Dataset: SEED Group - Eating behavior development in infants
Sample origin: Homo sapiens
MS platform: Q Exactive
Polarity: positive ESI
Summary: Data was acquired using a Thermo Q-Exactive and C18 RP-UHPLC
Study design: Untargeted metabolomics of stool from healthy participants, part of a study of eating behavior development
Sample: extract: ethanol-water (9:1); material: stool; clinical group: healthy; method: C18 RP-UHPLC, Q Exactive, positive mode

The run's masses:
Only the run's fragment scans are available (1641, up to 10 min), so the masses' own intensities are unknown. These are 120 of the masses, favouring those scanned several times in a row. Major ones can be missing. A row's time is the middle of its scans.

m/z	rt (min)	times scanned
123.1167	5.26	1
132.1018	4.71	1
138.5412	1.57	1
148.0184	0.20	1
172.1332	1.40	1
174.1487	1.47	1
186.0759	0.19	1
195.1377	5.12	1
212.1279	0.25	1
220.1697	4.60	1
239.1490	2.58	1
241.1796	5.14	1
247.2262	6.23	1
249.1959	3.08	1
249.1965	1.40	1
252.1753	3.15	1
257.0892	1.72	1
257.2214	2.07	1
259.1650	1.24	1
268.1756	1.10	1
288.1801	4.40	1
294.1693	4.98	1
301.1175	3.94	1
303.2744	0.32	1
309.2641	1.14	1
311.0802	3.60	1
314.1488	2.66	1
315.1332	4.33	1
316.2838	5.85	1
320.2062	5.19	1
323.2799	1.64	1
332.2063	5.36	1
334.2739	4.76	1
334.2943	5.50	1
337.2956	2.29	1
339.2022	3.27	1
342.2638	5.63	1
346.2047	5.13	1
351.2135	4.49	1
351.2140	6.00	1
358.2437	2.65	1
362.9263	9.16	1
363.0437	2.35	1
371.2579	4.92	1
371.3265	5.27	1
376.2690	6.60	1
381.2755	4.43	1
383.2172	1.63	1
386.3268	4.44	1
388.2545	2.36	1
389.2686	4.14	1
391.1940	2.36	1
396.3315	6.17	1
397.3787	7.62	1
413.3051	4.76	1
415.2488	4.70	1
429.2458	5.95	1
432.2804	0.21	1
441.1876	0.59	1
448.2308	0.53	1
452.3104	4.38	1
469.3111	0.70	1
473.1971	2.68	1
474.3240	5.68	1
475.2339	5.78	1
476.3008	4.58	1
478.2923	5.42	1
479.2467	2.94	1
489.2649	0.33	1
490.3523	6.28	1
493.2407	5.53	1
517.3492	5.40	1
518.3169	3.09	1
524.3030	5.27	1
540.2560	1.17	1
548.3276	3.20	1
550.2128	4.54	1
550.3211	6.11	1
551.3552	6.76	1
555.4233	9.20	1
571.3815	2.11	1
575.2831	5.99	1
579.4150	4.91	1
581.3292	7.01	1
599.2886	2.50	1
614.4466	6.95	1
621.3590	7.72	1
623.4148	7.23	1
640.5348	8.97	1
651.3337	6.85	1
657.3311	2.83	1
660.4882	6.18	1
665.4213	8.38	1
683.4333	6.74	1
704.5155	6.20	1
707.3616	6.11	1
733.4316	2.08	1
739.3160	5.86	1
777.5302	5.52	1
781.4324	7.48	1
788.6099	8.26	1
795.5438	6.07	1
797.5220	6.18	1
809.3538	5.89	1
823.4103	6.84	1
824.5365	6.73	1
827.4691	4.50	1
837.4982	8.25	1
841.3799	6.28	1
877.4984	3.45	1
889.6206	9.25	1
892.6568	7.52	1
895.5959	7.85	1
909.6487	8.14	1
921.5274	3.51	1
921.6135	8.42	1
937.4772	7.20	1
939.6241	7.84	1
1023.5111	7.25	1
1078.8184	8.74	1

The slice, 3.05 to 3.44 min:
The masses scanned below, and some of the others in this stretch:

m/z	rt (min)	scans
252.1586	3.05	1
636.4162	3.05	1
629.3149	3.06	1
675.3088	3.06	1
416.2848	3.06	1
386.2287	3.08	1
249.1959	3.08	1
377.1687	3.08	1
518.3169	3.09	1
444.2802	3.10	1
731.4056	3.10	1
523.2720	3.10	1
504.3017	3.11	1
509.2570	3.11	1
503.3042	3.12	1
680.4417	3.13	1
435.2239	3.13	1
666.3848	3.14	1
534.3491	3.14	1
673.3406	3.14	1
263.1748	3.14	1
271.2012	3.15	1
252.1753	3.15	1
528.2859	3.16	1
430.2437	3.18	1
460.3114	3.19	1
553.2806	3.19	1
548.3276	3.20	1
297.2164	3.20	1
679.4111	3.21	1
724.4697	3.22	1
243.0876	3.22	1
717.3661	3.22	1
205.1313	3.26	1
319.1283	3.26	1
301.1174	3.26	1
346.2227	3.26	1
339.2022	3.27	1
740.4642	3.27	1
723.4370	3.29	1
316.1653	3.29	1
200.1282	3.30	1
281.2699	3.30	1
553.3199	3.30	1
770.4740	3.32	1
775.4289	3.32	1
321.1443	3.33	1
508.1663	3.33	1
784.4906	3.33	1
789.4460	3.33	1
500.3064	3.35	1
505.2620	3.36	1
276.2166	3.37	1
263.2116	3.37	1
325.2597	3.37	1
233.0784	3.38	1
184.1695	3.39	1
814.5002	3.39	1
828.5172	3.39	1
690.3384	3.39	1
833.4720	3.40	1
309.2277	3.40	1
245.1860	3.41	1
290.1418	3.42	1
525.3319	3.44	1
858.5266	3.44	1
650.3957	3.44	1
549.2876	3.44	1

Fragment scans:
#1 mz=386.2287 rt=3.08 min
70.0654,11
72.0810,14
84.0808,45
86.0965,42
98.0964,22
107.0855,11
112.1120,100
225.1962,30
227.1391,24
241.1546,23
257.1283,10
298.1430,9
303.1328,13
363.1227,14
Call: Likely formula C18H31N3O6 ([M+H]+, ion C18H32N3O6+). This scan alone may not settle the call.
Peak assignments: 70.0654 C4H8N+; 72.0810 C4H10N+; 84.0808 C5H10N+; 86.0965 C5H12N+; 98.0964 C6H12N+; 107.0855 C8H11+; 112.1120 C7H14N+; 225.1962 C13H25N2O+; 227.1391 C11H19N2O3+; 241.1546 C12H21N2O3+; 257.1283 C15H17N2O2+

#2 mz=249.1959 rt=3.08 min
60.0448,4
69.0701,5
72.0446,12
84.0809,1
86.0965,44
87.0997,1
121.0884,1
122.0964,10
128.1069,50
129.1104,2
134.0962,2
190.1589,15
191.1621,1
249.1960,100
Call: Likely formula C15H24N2O ([M+H]+, ion C15H25N2O+).
Peak assignments: 60.0448 C2H6NO+; 69.0701 C5H9+; 72.0446 C3H6NO+; 86.0965 C5H12N+; 122.0964 C8H12N+; 128.1069 C7H14NO+; 134.0962 C9H12N+; 190.1589 C13H20N+ (loss of C2H5NO); 249.1960 C15H25N2O+ (precursor)

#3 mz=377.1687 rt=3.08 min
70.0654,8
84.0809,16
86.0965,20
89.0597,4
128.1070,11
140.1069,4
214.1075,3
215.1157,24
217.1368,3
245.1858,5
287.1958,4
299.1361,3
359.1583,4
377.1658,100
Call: Precursor loses H2O to 359.1583, C6H10O5 to 215.1157. By mass alone: 140.1069 C8H14NO+, 128.1070 C7H14NO+, 89.0597 C4H9O2+, 86.0965 C5H12N+, 84.0809 C5H10N+, 70.0654 C4H8N+. Possible markers: 89.0597 (polyethylene glycol unit), 86.0965 (leucine or isoleucine immonium), 84.0809 (lysine or pipecolate immonium).

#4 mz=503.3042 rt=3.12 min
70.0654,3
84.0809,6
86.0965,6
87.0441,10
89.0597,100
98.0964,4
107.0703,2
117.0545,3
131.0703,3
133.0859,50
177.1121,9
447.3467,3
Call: undecaethylene glycol, C22H46O12, [M+H]+, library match (level 2). SMILES OCCOCCOCCOCCOCCOCCOCCOCCOCCOCCOCCO. (Organic oxygen compounds > Organooxygen compounds).
Peak assignments: 87.0441 C4H7O2+; 89.0597 C4H9O2+ (*CCOCCO); 107.0703 C4H11O3+ (*OCCOCCO); 131.0703 C6H11O3+; 177.1121 C8H17O4+ (*CCOCCOCCOCCO)

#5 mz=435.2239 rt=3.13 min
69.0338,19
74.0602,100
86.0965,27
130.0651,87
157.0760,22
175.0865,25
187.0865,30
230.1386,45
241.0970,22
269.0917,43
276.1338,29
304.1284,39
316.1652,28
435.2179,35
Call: By mass alone: 157.0760 C10H9N2+, 130.0651 C9H8N+, 86.0965 C5H12N+, 74.0602 C3H8NO+, 69.0338 C4H5O+. Possible markers: 130.0651 (indole methylene), 86.0965 (leucine or isoleucine immonium). Formula candidates: C21H31N4O6+, score 0.20.

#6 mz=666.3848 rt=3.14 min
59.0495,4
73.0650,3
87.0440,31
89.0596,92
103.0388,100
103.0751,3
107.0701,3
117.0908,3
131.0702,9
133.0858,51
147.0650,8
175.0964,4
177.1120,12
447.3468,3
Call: Formula candidates: C35H56NO11+, score 0.57. The first would be C35H52O11 as [M+NH4]+. Under C35H56NO11+: assigned product ions: 177.1120 C8H17O4+, 147.0650 C6H11O4+, 131.0702 C6H11O3+, 103.0388 C4H7O3+, 89.0596 C4H9O2+, 87.0440 C4H7O2+.

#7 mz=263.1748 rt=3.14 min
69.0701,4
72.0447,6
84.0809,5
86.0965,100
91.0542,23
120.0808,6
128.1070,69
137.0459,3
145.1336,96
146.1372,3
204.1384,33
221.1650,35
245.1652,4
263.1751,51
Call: Ion formula C15H23N2O2+; adduct and structure open. Likely class: Benzene and substituted derivatives.
Peak assignments: 69.0701 C5H9+; 72.0447 C3H6NO+; 84.0809 C5H10N+; 86.0965 C5H12N+; 91.0542 C7H7+; 120.0808 C8H10N+; 128.1070 C7H14NO+; 145.1336 C7H17N2O+; 204.1384 C13H18NO+ (loss of C2H5NO); 221.1650 C13H21N2O+ (loss of C2H2O); 245.1652 C15H21N2O+ (loss of H2O); 263.1751 C15H23N2O2+ (precursor)

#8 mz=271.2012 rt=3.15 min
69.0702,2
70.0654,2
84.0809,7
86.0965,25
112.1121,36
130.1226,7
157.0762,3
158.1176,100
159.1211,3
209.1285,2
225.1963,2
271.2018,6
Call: Likely formula C14H26N2O3 ([M+H]+, ion C14H27N2O3+). Likely class: Carboxylic acids and derivatives.
Candidates for C14H26N2O3 [M+H]+, with the chance of each: CC(C)CC(NC(C)C(=O)NC1CCCC1)C(=O)O, p=0.45; CC(C)CC(NC(C)C(=O)N1CCCCC1)C(=O)O, p=0.19; none of these, p=0.36
Peak assignments: 84.0809 C5H10N+; 86.0965 C5H12N+; 112.1121 C7H14N+; 130.1226 C7H16NO+; 158.1176 C8H16NO2+; 271.2018 C14H27N2O3+ (precursor)

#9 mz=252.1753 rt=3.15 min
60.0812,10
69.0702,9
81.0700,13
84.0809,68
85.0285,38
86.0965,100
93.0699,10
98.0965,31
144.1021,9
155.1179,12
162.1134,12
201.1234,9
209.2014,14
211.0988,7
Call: Tentatively Bifemelane, CNCCCCOc1ccccc1Cc1ccccc1 (C18H23NO, [M+H-H2O]+).
Candidates for C18H23NO [M+H-H2O]+, with the chance of each: Bifemelane, CNCCCCOc1ccccc1Cc1ccccc1, p=0.58; none of these, p=0.42
Peak assignments: 60.0812 C3H10N+; 69.0702 C5H9+; 81.0700 C6H9+; 84.0809 C5H10N+; 86.0965 C5H12N+; 93.0699 C7H9+; 98.0965 C6H12N+

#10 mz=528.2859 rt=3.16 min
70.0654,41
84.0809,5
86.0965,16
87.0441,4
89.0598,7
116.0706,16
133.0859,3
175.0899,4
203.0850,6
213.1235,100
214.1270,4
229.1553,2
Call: Ion formula C24H42N5O6S+; adduct and structure open. Likely class: Polypeptides.
Peak assignments: 70.0654 C4H8N+; 84.0809 C5H10N+; 86.0965 C5H12N+; 116.0706 C5H10NO2+; 175.0899 C7H15N2OS+; 213.1235 C10H17N2O3+

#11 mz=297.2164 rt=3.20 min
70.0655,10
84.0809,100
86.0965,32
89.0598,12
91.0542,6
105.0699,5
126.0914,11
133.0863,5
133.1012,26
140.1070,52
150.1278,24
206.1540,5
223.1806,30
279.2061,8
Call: Likely formula C16H28N2O3 ([M+H]+, ion C16H29N2O3+).
Peak assignments: 70.0655 C4H8N+; 84.0809 C5H10N+; 86.0965 C5H12N+; 91.0542 C7H7+; 105.0699 C8H9+; 126.0914 C7H12NO+; 140.1070 C8H14NO+; 150.1278 C10H16N+; 206.1540 C13H20NO+ (loss of C3H9NO2); 223.1806 C13H23N2O+ (loss of C3H6O2); 279.2061 C16H27N2O2+ (loss of H2O)

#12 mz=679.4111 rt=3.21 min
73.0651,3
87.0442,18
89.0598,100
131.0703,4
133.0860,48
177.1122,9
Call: Likely HO-PEG15-OH, OCCOCCOCCOCCOCCOCCOCCOCCOCCOCCOCCOCCOCCOCCOCCO (C30H62O16, [M+H]+). Likely class: Organooxygen compounds.
Candidates for C30H62O16 [M+H]+, with the chance of each: HO-PEG15-OH, OCCOCCOCCOCCOCCOCCOCCOCCOCCOCCOCCOCCOCCOCCOCCO, p=0.86; none of these, p=0.14
Peak assignments: 87.0442 C4H7O2+; 89.0598 C4H9O2+ (*CCOCCO); 131.0703 C6H11O3+; 177.1122 C8H17O4+ (*CCOCCOCCOCCO)

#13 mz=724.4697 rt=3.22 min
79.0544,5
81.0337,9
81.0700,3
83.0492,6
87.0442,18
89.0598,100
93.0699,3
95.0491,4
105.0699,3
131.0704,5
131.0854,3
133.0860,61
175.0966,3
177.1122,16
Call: Best ion formula, uncertain: C32H70NO16+.
Candidates for C32H66O16 [M+NH4]+, with the chance of each: OCCOCCOCCOCCOCCOCCOCCOCCCCOCCOCCOCCOCCOCCOCCOCCO (in silico), p=0.08; CCOCCOCCOCCOCCOCCOCCOCCOCCOCCOCCOCCOCCOCCOCCOCCO, p=0.07; none of these, p=0.85
Peak assignments: 79.0544 C6H7+; 81.0337 C5H5O+; 83.0492 C5H7O+; 87.0442 C4H7O2+; 89.0598 C4H9O2+; 131.0704 C6H11O3+; 177.1122 C8H17O4+

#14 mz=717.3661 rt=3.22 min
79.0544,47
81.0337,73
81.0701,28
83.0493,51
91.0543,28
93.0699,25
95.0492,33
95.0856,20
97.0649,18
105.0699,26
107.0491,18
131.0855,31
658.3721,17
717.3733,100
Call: Elutes with scan 12, and the two masses fit one molecule, C30H62O16, as [M+H]+ there and [M+K]+ here. From this scan alone: By mass alone: 131.0855 C10H11+, 107.0491 C7H7O+, 105.0699 C8H9+, 97.0649 C6H9O+, 95.0856 C7H11+, 95.0492 C6H7O+, 93.0699 C7H9+, 91.0543 C7H7+, 83.0493 C5H7O+, 81.0701 C6H9+, 81.0337 C5H5O+, 79.0544 C6H7+. Possible markers: 91.0543 (benzyl or tropylium). Formula candidates: C30H57N2O17+, score 0.46.

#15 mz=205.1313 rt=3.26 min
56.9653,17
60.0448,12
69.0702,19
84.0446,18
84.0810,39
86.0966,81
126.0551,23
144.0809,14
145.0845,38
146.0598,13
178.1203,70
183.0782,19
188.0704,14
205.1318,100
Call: Best ion formula, uncertain: C10H18N2NaO+. This scan alone may not settle the call.
Peak assignments: 60.0448 C2H6NO+; 69.0702 C5H9+; 84.0446 C4H6NO+; 84.0810 C5H10N+; 86.0966 C5H12N+; 178.1203 C9H17NNaO+ (loss of HCN); 205.1318 C10H18N2NaO+ (precursor)

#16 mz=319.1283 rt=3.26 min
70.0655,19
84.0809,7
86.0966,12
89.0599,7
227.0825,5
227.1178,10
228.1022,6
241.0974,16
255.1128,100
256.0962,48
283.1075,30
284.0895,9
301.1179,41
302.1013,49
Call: Likely formula C16H18N2O5 ([M+H]+, ion C16H19N2O5+).
Candidates for C16H18N2O5 [M+H]+, with the chance of each: C=CC1=C(C)C(=O)NC1=CC1(O)NC(=O)C(CCC(=O)O)=C1C, p=0.16; C=CC1=C(C)C(=O)NC1(O)C=C1NC(=O)C(CCC(=O)O)=C1C, p=0.15; C=CC1=C(C)C(O)(C=C2NC(=O)C(CCC(=O)O)=C2C)NC1=O, p=0.12; C=CC1=C(C)C(=CC2(O)NC(=O)C(CCC(=O)O)=C2C)NC1=O, p=0.12; none of these, p=0.45
Peak assignments: 70.0655 C4H8N+; 84.0809 C5H10N+; 86.0966 C5H12N+; 89.0599 C4H9O2+; 227.0825 C13H11N2O2+ (loss of C3H8O3); 227.1178 C14H15N2O+ (loss of C2H4O4); 228.1022 C14H14NO2+ (loss of C2H5NO3); 241.0974 C14H13N2O2+ (loss of C2H6O3); 255.1128 C15H15N2O2+ (loss of CH2O2 + H2O); 256.0962 C15H14NO3+ (loss of CH5NO2); 283.1075 C16H15N2O3+ (loss of 2 H2O); 301.1179 C16H17N2O4+ (loss of H2O); 302.1013 C16H16NO5+ (loss of NH3)

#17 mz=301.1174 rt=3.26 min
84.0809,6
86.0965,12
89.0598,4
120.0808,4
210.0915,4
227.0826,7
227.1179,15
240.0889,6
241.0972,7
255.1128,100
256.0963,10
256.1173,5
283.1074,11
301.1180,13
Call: Elutes with scan 16, and the two masses fit one molecule, C16H18N2O5, as [M+H]+ there and [M+H-H2O]+ here. The ion is then C16H17N2O4+.
Peak assignments: 84.0809 C5H10N+; 227.0826 C13H11N2O2+ (loss of C3H6O2); 227.1179 C14H15N2O+ (loss of C2H2O3); 241.0972 C14H13N2O2+ (loss of C2H4O2); 255.1128 C15H15N2O2+ (loss of CH2O2); 256.0963 C15H14NO3+ (loss of CH3NO); 283.1074 C16H15N2O3+ (loss of H2O); 301.1180 C16H17N2O4+ (precursor)

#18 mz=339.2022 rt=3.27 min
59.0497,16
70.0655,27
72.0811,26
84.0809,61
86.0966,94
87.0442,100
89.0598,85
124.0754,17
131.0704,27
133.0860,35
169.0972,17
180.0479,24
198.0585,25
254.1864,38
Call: By mass alone: 169.0972 C8H13N2O2+, 131.0704 C6H11O3+, 89.0598 C4H9O2+, 87.0442 C4H7O2+, 86.0966 C5H12N+, 84.0809 C5H10N+, 72.0811 C4H10N+, 70.0655 C4H8N+, 59.0497 C3H7O+. Possible markers: 89.0598 (polyethylene glycol unit), 86.0966 (leucine or isoleucine immonium), 84.0809 (lysine or pipecolate immonium). Formula candidates: C16H27N4O4+, score 0.27.

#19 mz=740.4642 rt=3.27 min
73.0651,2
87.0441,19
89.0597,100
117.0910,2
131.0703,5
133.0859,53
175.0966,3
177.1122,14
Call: Likely HO-PEG16-OH, OCCOCCOCCOCCOCCOCCOCCOCCOCCOCCOCCOCCOCCOCCOCCOCCO (C32H66O17, [M+NH4]+). Likely class: Organooxygen compounds.
Candidates for C32H66O17 [M+NH4]+, with the chance of each: HO-PEG16-OH, OCCOCCOCCOCCOCCOCCOCCOCCOCCOCCOCCOCCOCCOCCOCCOCCO, p=0.84; none of these, p=0.16
Peak assignments: 87.0441 C4H7O2+; 89.0597 C4H9O2+ (*CCOCCO); 131.0703 C6H11O3+; 177.1122 C8H17O4+ (*CCOCCOCCOCCO)

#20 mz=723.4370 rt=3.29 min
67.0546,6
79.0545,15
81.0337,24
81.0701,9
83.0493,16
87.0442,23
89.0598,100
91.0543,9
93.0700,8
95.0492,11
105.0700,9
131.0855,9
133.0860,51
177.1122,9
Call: Comes out with scan 19, and together they fit one molecule, C32H66O17, as [M+NH4]+ there and [M+H]+ here. Likely HO-PEG16-OH, OCCOCCOCCOCCOCCOCCOCCOCCOCCOCCOCCOCCOCCOCCOCCOCCO (C32H66O17, [M+H]+). Likely class: Organooxygen compounds. This scan alone may not settle the call.
Candidates for C32H66O17 [M+H]+, with the chance of each: HO-PEG16-OH, OCCOCCOCCOCCOCCOCCOCCOCCOCCOCCOCCOCCOCCOCCOCCOCCO, p=0.85; none of these, p=0.15
Peak assignments: 67.0546 C5H7+; 79.0545 C6H7+; 81.0337 C5H5O+; 81.0701 C6H9+; 83.0493 C5H7O+; 87.0442 C4H7O2+; 89.0598 C4H9O2+ (*CCOCCO); 91.0543 C7H7+; 93.0700 C7H9+; 95.0492 C6H7O+; 105.0700 C8H9+; 131.0855 C10H11+; 177.1122 C8H17O4+ (*CCOCCOCCOCCO)

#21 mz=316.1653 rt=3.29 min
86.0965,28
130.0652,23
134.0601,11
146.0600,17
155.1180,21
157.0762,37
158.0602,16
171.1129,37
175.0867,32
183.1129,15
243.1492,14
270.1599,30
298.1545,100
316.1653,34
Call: C17H21N3O3, [M+H]+, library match (level 2). SMILES CC(C)CC1NC(=O)C2CC3(O)c4ccccc4NC3N2C1=O Stereochemistry is not determined. Class: Organoheterocyclic compounds > Indoles and derivatives.
Peak assignments: 86.0965 C5H12N+; 130.0652 C9H8N+; 134.0601 C8H8NO+; 146.0600 C9H8NO+; 155.1180 C8H15N2O+; 157.0762 C10H9N2+; 158.0602 C10H8NO+; 171.1129 C8H15N2O2+; 175.0867 C10H11N2O+; 183.1129 C9H15N2O2+; 243.1492 C15H19N2O+ (loss of C2H3NO2); 270.1599 C16H20N3O+ (loss of CH2O2); 298.1545 C17H20N3O2+ (loss of H2O); 316.1653 C17H22N3O3+ (precursor)

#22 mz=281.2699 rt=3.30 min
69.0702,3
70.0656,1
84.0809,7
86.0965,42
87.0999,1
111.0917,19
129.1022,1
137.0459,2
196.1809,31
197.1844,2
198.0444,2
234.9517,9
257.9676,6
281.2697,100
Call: By mass alone: 111.0917 C6H11N2+, 86.0965 C5H12N+, 84.0809 C5H10N+, 69.0702 C5H9+. Possible markers: 86.0965 (leucine or isoleucine immonium), 84.0809 (lysine or pipecolate immonium). Formula candidates: C16H33N4+, score 0.18.

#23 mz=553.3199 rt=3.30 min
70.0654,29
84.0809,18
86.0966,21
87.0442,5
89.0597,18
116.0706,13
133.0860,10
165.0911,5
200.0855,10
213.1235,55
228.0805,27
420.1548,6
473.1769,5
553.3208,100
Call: By mass alone: 116.0706 C5H10NO2+, 89.0597 C4H9O2+, 87.0442 C4H7O2+, 86.0966 C5H12N+, 84.0809 C5H10N+, 70.0654 C4H8N+. Possible markers: 89.0597 (polyethylene glycol unit), 86.0966 (leucine or isoleucine immonium), 84.0809 (lysine or pipecolate immonium).

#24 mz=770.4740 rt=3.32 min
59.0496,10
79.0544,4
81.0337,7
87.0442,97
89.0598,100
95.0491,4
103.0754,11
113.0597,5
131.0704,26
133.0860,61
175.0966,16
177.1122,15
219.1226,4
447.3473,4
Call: Best ion formula, uncertain: C33H72NO18+.
Peak assignments: 59.0496 C3H7O+; 81.0337 C5H5O+; 87.0442 C4H7O2+; 89.0598 C4H9O2+; 95.0491 C6H7O+; 103.0754 C5H11O2+; 113.0597 C6H9O2+; 131.0704 C6H11O3+; 175.0966 C8H15O4+; 177.1122 C8H17O4+; 219.1226 C10H19O5+

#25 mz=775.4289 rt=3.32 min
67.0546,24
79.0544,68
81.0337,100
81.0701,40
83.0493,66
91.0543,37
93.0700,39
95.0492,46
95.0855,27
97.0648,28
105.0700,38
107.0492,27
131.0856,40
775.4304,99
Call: By mass alone: 131.0856 C10H11+, 107.0492 C7H7O+, 105.0700 C8H9+, 97.0648 C6H9O+, 95.0855 C7H11+, 95.0492 C6H7O+, 93.0700 C7H9+, 91.0543 C7H7+, 83.0493 C5H7O+, 81.0701 C6H9+, 81.0337 C5H5O+, 79.0544 C6H7+, 67.0546 C5H7+. Possible markers: 91.0543 (benzyl or tropylium). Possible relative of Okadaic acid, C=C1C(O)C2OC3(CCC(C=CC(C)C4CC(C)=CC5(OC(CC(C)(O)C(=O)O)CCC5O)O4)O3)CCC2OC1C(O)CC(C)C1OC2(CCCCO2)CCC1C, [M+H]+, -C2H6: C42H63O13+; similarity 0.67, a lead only.

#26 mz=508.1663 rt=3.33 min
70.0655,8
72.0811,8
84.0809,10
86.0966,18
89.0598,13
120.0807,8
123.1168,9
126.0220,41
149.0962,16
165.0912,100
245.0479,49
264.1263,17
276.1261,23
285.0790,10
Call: Likely formula C21H33NO9S2 ([M+H]+, ion C21H34NO9S2+).
Candidates for C21H33NO9S2 [M+H]+, with the chance of each: Cc1c(C)c2c(c(C)c1OS(=O)(=O)O)CCC(C)(CCCC(C)C(=O)NCCS(=O)(=O)O)O2 (in silico), p=0.17; CC(=CCc1c(C)c(OS(=O)(=O)O)c(C)c(C)c1O)CCCC(C)C(=O)NCCS(=O)(=O)O (in silico), p=0.03; none of these, p=0.80
Peak assignments: 70.0655 C4H8N+; 72.0811 C4H10N+; 84.0809 C5H10N+; 86.0966 C5H12N+; 89.0598 C4H9O2+; 120.0807 C8H10N+; 123.1168 C9H15+; 126.0220 C2H8NO3S+; 149.0962 C10H13O+; 165.0912 C10H13O2+; 245.0479 C10H13O5S+; 264.1263 C11H22NO4S+; 276.1261 C12H22NO4S+; 285.0790 C13H17O5S+

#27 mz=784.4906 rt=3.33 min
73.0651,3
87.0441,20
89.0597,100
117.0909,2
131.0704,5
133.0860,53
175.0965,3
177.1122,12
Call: Likely HO-PEG17-OH, OCCOCCOCCOCCOCCOCCOCCOCCOCCOCCOCCOCCOCCOCCOCCOCCOCCO (C34H70O18, [M+NH4]+). Likely class: Organooxygen compounds.
Candidates for C34H70O18 [M+NH4]+, with the chance of each: HO-PEG17-OH, OCCOCCOCCOCCOCCOCCOCCOCCOCCOCCOCCOCCOCCOCCOCCOCCOCCO, p=0.87; none of these, p=0.13
Peak assignments: 87.0441 C4H7O2+; 89.0597 C4H9O2+ (*CCOCCO); 131.0704 C6H11O3+; 177.1122 C8H17O4+ (*CCOCCOCCOCCO)

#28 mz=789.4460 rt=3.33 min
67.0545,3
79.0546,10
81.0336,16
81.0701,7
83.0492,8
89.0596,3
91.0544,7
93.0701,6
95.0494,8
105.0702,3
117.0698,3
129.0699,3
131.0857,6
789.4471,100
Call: Appears at about the same time as scan 27, and together they fit one molecule, C34H70O18, as [M+NH4]+ there and [M+Na]+ here. Likely HO-PEG17-OH, OCCOCCOCCOCCOCCOCCOCCOCCOCCOCCOCCOCCOCCOCCOCCOCCOCCO (C34H70O18, [M+Na]+). This ion alone may not settle the call.
Peak assignments: 67.0545 C5H7+; 79.0546 C6H7+; 81.0336 C5H5O+; 81.0701 C6H9+; 83.0492 C5H7O+; 89.0596 C4H9O2+ (*CCOCCO); 91.0544 C7H7+; 93.0701 C7H9+; 95.0494 C6H7O+; 105.0702 C8H9+; 117.0698 C9H9+; 129.0699 C10H9+; 131.0857 C10H11+; 789.4471 C34H70NaO18+ (precursor)

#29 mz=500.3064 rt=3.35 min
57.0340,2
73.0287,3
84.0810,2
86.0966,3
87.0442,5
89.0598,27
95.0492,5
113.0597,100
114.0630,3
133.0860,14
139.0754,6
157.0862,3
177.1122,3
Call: Likely formula C22H42O11 ([M+NH4]+, ion C22H46NO11+).
Candidates for C22H42O11 [M+NH4]+, with the chance of each: C=C(C)C(=O)OCCOCCOCCOCCOCCOCCOCCOCCOCCO, p=0.48; none of these, p=0.52
Peak assignments: 87.0442 C4H7O2+; 89.0598 C4H9O2+; 95.0492 C6H7O+; 113.0597 C6H9O2+; 139.0754 C8H11O2+

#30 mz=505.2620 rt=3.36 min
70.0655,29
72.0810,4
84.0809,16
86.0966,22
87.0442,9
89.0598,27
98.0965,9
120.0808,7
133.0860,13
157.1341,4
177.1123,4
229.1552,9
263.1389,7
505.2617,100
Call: Elutes with scan 29, and together they fit one molecule, C22H42O11, as [M+NH4]+ there and [M+Na]+ here. Without that clue: By mass alone: 157.1341 C8H17N2O+, 120.0808 C8H10N+, 98.0965 C6H12N+, 89.0598 C4H9O2+, 87.0442 C4H7O2+, 86.0966 C5H12N+, 84.0809 C5H10N+, 72.0810 C4H10N+, 70.0655 C4H8N+. Possible markers: 120.0808 (phenylalanine immonium), 89.0598 (polyethylene glycol unit), 86.0966 (leucine or isoleucine immonium).

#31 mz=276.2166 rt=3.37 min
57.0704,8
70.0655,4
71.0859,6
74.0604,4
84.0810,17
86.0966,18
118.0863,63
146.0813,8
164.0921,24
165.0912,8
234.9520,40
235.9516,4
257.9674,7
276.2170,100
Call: Likely formula C14H30NO4 ([M]+, ion C14H30NO4+).
Candidates for C14H30NO4 [M]+, with the chance of each: CCCCCCCC[N+](CCO)(CCO)CC(=O)O (in silico), p=0.19; none of these, p=0.81
Peak assignments: 57.0704 C4H9+; 70.0655 C4H8N+; 71.0859 C5H11+; 74.0604 C3H8NO+; 84.0810 C5H10N+; 86.0966 C5H12N+; 118.0863 C5H12NO2+; 146.0813 C6H12NO3+; 164.0921 C6H14NO4+; 276.2170 C14H30NO4+ (precursor)

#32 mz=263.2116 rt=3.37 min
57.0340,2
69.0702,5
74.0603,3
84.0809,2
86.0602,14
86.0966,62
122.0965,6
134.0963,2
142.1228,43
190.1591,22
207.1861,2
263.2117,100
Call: Ion formula C16H27N2O+; adduct and structure open.
Peak assignments: 69.0702 C5H9+; 74.0603 C3H8NO+; 86.0602 C4H8NO+; 86.0966 C5H12N+; 122.0965 C8H12N+; 142.1228 C8H16NO+; 190.1591 C13H20N+ (loss of C3H7NO); 263.2117 C16H27N2O+ (precursor)

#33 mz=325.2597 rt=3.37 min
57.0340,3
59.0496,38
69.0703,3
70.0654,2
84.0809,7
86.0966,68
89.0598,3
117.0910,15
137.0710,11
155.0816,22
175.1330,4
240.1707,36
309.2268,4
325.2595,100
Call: Best ion formula, uncertain: C17H33N4O2+.
Peak assignments: 57.0340 C3H5O+; 59.0496 C3H7O+; 84.0809 C5H10N+; 86.0966 C5H12N+; 117.0910 C6H13O2+; 137.0710 C7H9N2O+; 155.0816 C7H11N2O2+; 240.1707 C12H22N3O2+ (loss of C5H11N); 325.2595 C17H33N4O2+ (precursor)

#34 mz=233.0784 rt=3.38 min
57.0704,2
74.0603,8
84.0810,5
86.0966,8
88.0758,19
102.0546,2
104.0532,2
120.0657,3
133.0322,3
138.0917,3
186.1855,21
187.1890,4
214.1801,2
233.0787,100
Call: By mass alone: 120.0657 C4H10NO3+, 102.0546 C4H8NO2+, 88.0758 C4H10NO+, 86.0966 C5H12N+, 84.0810 C5H10N+, 74.0603 C3H8NO+, 57.0704 C4H9+. Possible markers: 86.0966 (leucine or isoleucine immonium), 84.0810 (lysine or pipecolate immonium).

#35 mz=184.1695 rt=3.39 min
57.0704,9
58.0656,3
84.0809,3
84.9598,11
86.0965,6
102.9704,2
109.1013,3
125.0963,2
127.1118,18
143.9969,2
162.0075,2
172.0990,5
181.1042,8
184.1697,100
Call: Likely formula C11H21NO ([M+H]+, ion C11H22NO+).
Peak assignments: 57.0704 C4H9+; 58.0656 C3H8N+; 84.0809 C5H10N+; 86.0965 C5H12N+ (loss of C6H10O); 109.1013 C8H13+ (loss of C3H9NO); 125.0963 C8H13O+ (loss of C3H9N); 127.1118 C8H15O+ (loss of C3H7N); 184.1697 C11H22NO+ (precursor)

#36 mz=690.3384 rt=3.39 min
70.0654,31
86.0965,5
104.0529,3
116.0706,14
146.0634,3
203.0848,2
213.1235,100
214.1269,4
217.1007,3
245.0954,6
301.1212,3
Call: Ion formula C30H52N5O11S+; adduct and structure open.
Peak assignments: 70.0654 C4H8N+; 86.0965 C5H12N+; 116.0706 C5H10NO2+; 213.1235 C10H17N2O3+

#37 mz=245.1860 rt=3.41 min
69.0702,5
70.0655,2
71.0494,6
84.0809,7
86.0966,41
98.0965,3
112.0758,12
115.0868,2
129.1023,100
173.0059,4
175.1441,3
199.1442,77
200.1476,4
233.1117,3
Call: Likely formula C12H24N2O3 ([M+H]+, ion C12H25N2O3+).
Peak assignments: 69.0702 C5H9+; 71.0494 C4H7O+; 84.0809 C5H10N+; 86.0966 C5H12N+; 112.0758 C6H10NO+; 129.1023 C6H13N2O+; 199.1442 C10H19N2O2+ (loss of C2H6O)

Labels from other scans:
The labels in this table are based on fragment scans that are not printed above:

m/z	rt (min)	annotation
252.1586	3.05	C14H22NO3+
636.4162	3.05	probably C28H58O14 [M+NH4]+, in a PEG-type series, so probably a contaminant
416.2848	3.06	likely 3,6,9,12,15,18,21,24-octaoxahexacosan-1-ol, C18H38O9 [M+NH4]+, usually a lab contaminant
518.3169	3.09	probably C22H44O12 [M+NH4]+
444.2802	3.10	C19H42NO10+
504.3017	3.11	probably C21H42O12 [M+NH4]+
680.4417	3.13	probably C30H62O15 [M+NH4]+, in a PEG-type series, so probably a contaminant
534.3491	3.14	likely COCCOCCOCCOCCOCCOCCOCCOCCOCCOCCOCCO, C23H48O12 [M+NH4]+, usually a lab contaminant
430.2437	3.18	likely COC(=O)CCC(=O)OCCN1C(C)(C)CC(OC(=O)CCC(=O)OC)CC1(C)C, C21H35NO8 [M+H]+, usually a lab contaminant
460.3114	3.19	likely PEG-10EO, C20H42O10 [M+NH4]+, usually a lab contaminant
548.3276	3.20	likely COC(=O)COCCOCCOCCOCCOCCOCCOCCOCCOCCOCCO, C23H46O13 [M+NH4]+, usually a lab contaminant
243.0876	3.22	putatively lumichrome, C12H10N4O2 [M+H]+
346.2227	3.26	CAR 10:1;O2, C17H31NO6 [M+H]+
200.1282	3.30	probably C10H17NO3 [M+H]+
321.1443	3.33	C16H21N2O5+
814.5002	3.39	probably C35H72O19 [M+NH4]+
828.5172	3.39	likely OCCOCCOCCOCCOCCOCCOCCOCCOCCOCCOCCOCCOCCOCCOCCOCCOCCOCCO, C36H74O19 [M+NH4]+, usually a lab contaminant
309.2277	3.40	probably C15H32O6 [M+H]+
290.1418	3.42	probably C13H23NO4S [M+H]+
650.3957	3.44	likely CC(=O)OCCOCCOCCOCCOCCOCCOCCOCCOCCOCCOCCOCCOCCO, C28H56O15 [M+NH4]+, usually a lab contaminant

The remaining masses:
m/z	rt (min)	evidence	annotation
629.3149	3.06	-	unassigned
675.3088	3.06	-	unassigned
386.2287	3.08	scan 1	probably C18H31N3O6 [M+H]+
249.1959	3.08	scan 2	probably C15H24N2O [M+H]+
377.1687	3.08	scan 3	unassigned
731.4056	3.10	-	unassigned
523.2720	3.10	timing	probably [M+Na]+ of the molecule that gives 518.3169 (C22H44O12)
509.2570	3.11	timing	probably [M+Na]+ of the molecule that gives 504.3017 (C21H42O12)
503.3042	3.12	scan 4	putatively undecaethylene glycol, C22H46O12 [M+H]+, usually a lab contaminant
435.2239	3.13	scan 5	unassigned
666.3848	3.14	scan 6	unassigned
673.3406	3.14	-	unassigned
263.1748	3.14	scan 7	C15H23N2O2+
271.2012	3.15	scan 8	probably C14H26N2O3 [M+H]+
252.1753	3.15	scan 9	tentatively Bifemelane, C18H23NO [M+H-H2O]+
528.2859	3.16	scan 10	C24H42N5O6S+
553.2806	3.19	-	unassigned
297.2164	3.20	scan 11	probably C16H28N2O3 [M+H]+
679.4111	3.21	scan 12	likely HO-PEG15-OH, C30H62O16 [M+H]+, usually a lab contaminant
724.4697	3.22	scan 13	tentatively C32H70NO16+, in a PEG-type series, so probably a contaminant
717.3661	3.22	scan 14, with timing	probably [M+K]+ of the molecule that gives 679.4111 (likely HO-PEG15-OH), usually a lab contaminant
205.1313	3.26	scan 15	tentatively C10H18N2NaO+
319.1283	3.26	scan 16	probably C16H18N2O5 [M+H]+
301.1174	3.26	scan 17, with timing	probably [M+H-H2O]+ of the molecule that gives 319.1283 (C16H18N2O5)
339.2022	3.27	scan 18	unassigned
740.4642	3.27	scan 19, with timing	probably [M+NH4]+ of the molecule that gives 723.4370 (likely HO-PEG16-OH), usually a lab contaminant
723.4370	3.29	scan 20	likely HO-PEG16-OH, C32H66O17 [M+H]+, usually a lab contaminant
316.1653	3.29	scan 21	putatively CC(C)CC1NC(=O)C2CC3(O)c4ccccc4NC3N2C1=O or an isomer, C17H21N3O3 [M+H]+
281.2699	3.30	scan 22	unassigned
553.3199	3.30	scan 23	unassigned
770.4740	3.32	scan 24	tentatively C33H72NO18+
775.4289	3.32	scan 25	unassigned
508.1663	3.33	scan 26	probably C21H33NO9S2 [M+H]+
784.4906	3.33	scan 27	likely HO-PEG17-OH, C34H70O18 [M+NH4]+, usually a lab contaminant
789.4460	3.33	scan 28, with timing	probably [M+Na]+ of the molecule that gives 784.4906 (likely HO-PEG17-OH), usually a lab contaminant
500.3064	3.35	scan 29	probably C22H42O11 [M+NH4]+
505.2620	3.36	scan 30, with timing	probably [M+Na]+ of the molecule that gives 500.3064 (C22H42O11)
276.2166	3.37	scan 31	probably C14H30NO4 [M]+
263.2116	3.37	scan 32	C16H27N2O+
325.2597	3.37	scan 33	tentatively C17H33N4O2+
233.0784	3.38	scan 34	unassigned
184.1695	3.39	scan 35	probably C11H21NO [M+H]+
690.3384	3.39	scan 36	C30H52N5O11S+
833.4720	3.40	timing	probably [M+Na]+ of the molecule that gives 828.5172 (C36H74O19), usually a lab contaminant
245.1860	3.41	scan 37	probably C12H24N2O3 [M+H]+
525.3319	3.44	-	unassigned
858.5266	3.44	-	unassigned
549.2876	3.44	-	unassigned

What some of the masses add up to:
- At 3.09 min, 2 masses probably come from one molecule, C22H44O12: 518.3169 [M+NH4]+ and 523.2720 [M+Na]+.
- At 3.11 min, 2 masses probably come from one molecule, C21H42O12: 504.3017 [M+NH4]+ and 509.2570 [M+Na]+.
- At 3.21 min, 2 masses probably come from one molecule, likely HO-PEG15-OH (C30H62O16), usually a lab contaminant: 679.4111 [M+H]+ and 717.3661 [M+K]+.
- At 3.26 min, 2 masses probably come from one molecule, C16H18N2O5: 319.1283 [M+H]+ and 301.1174 [M+H-H2O]+.
- At 3.29 min, 2 masses probably come from one molecule, likely HO-PEG16-OH (C32H66O17), usually a lab contaminant: 723.4370 [M+H]+ and 740.4642 [M+NH4]+.
- At 3.33 min, 2 masses probably come from one molecule, likely HO-PEG17-OH (C34H70O18), usually a lab contaminant: 784.4906 [M+NH4]+ and 789.4460 [M+Na]+.
- At 3.35 min, 2 masses probably come from one molecule, C22H42O11: 500.3064 [M+NH4]+ and 505.2620 [M+Na]+.
- At 3.39 min, 2 masses probably come from one molecule, likely OCCOCCOCCOCCOCCOCCOCCOCCOCCOCCOCCOCCOCCOCCOCCOCCOCCOCCO (C36H74O19), usually a lab contaminant: 828.5172 [M+NH4]+ and 833.4720 [M+Na]+.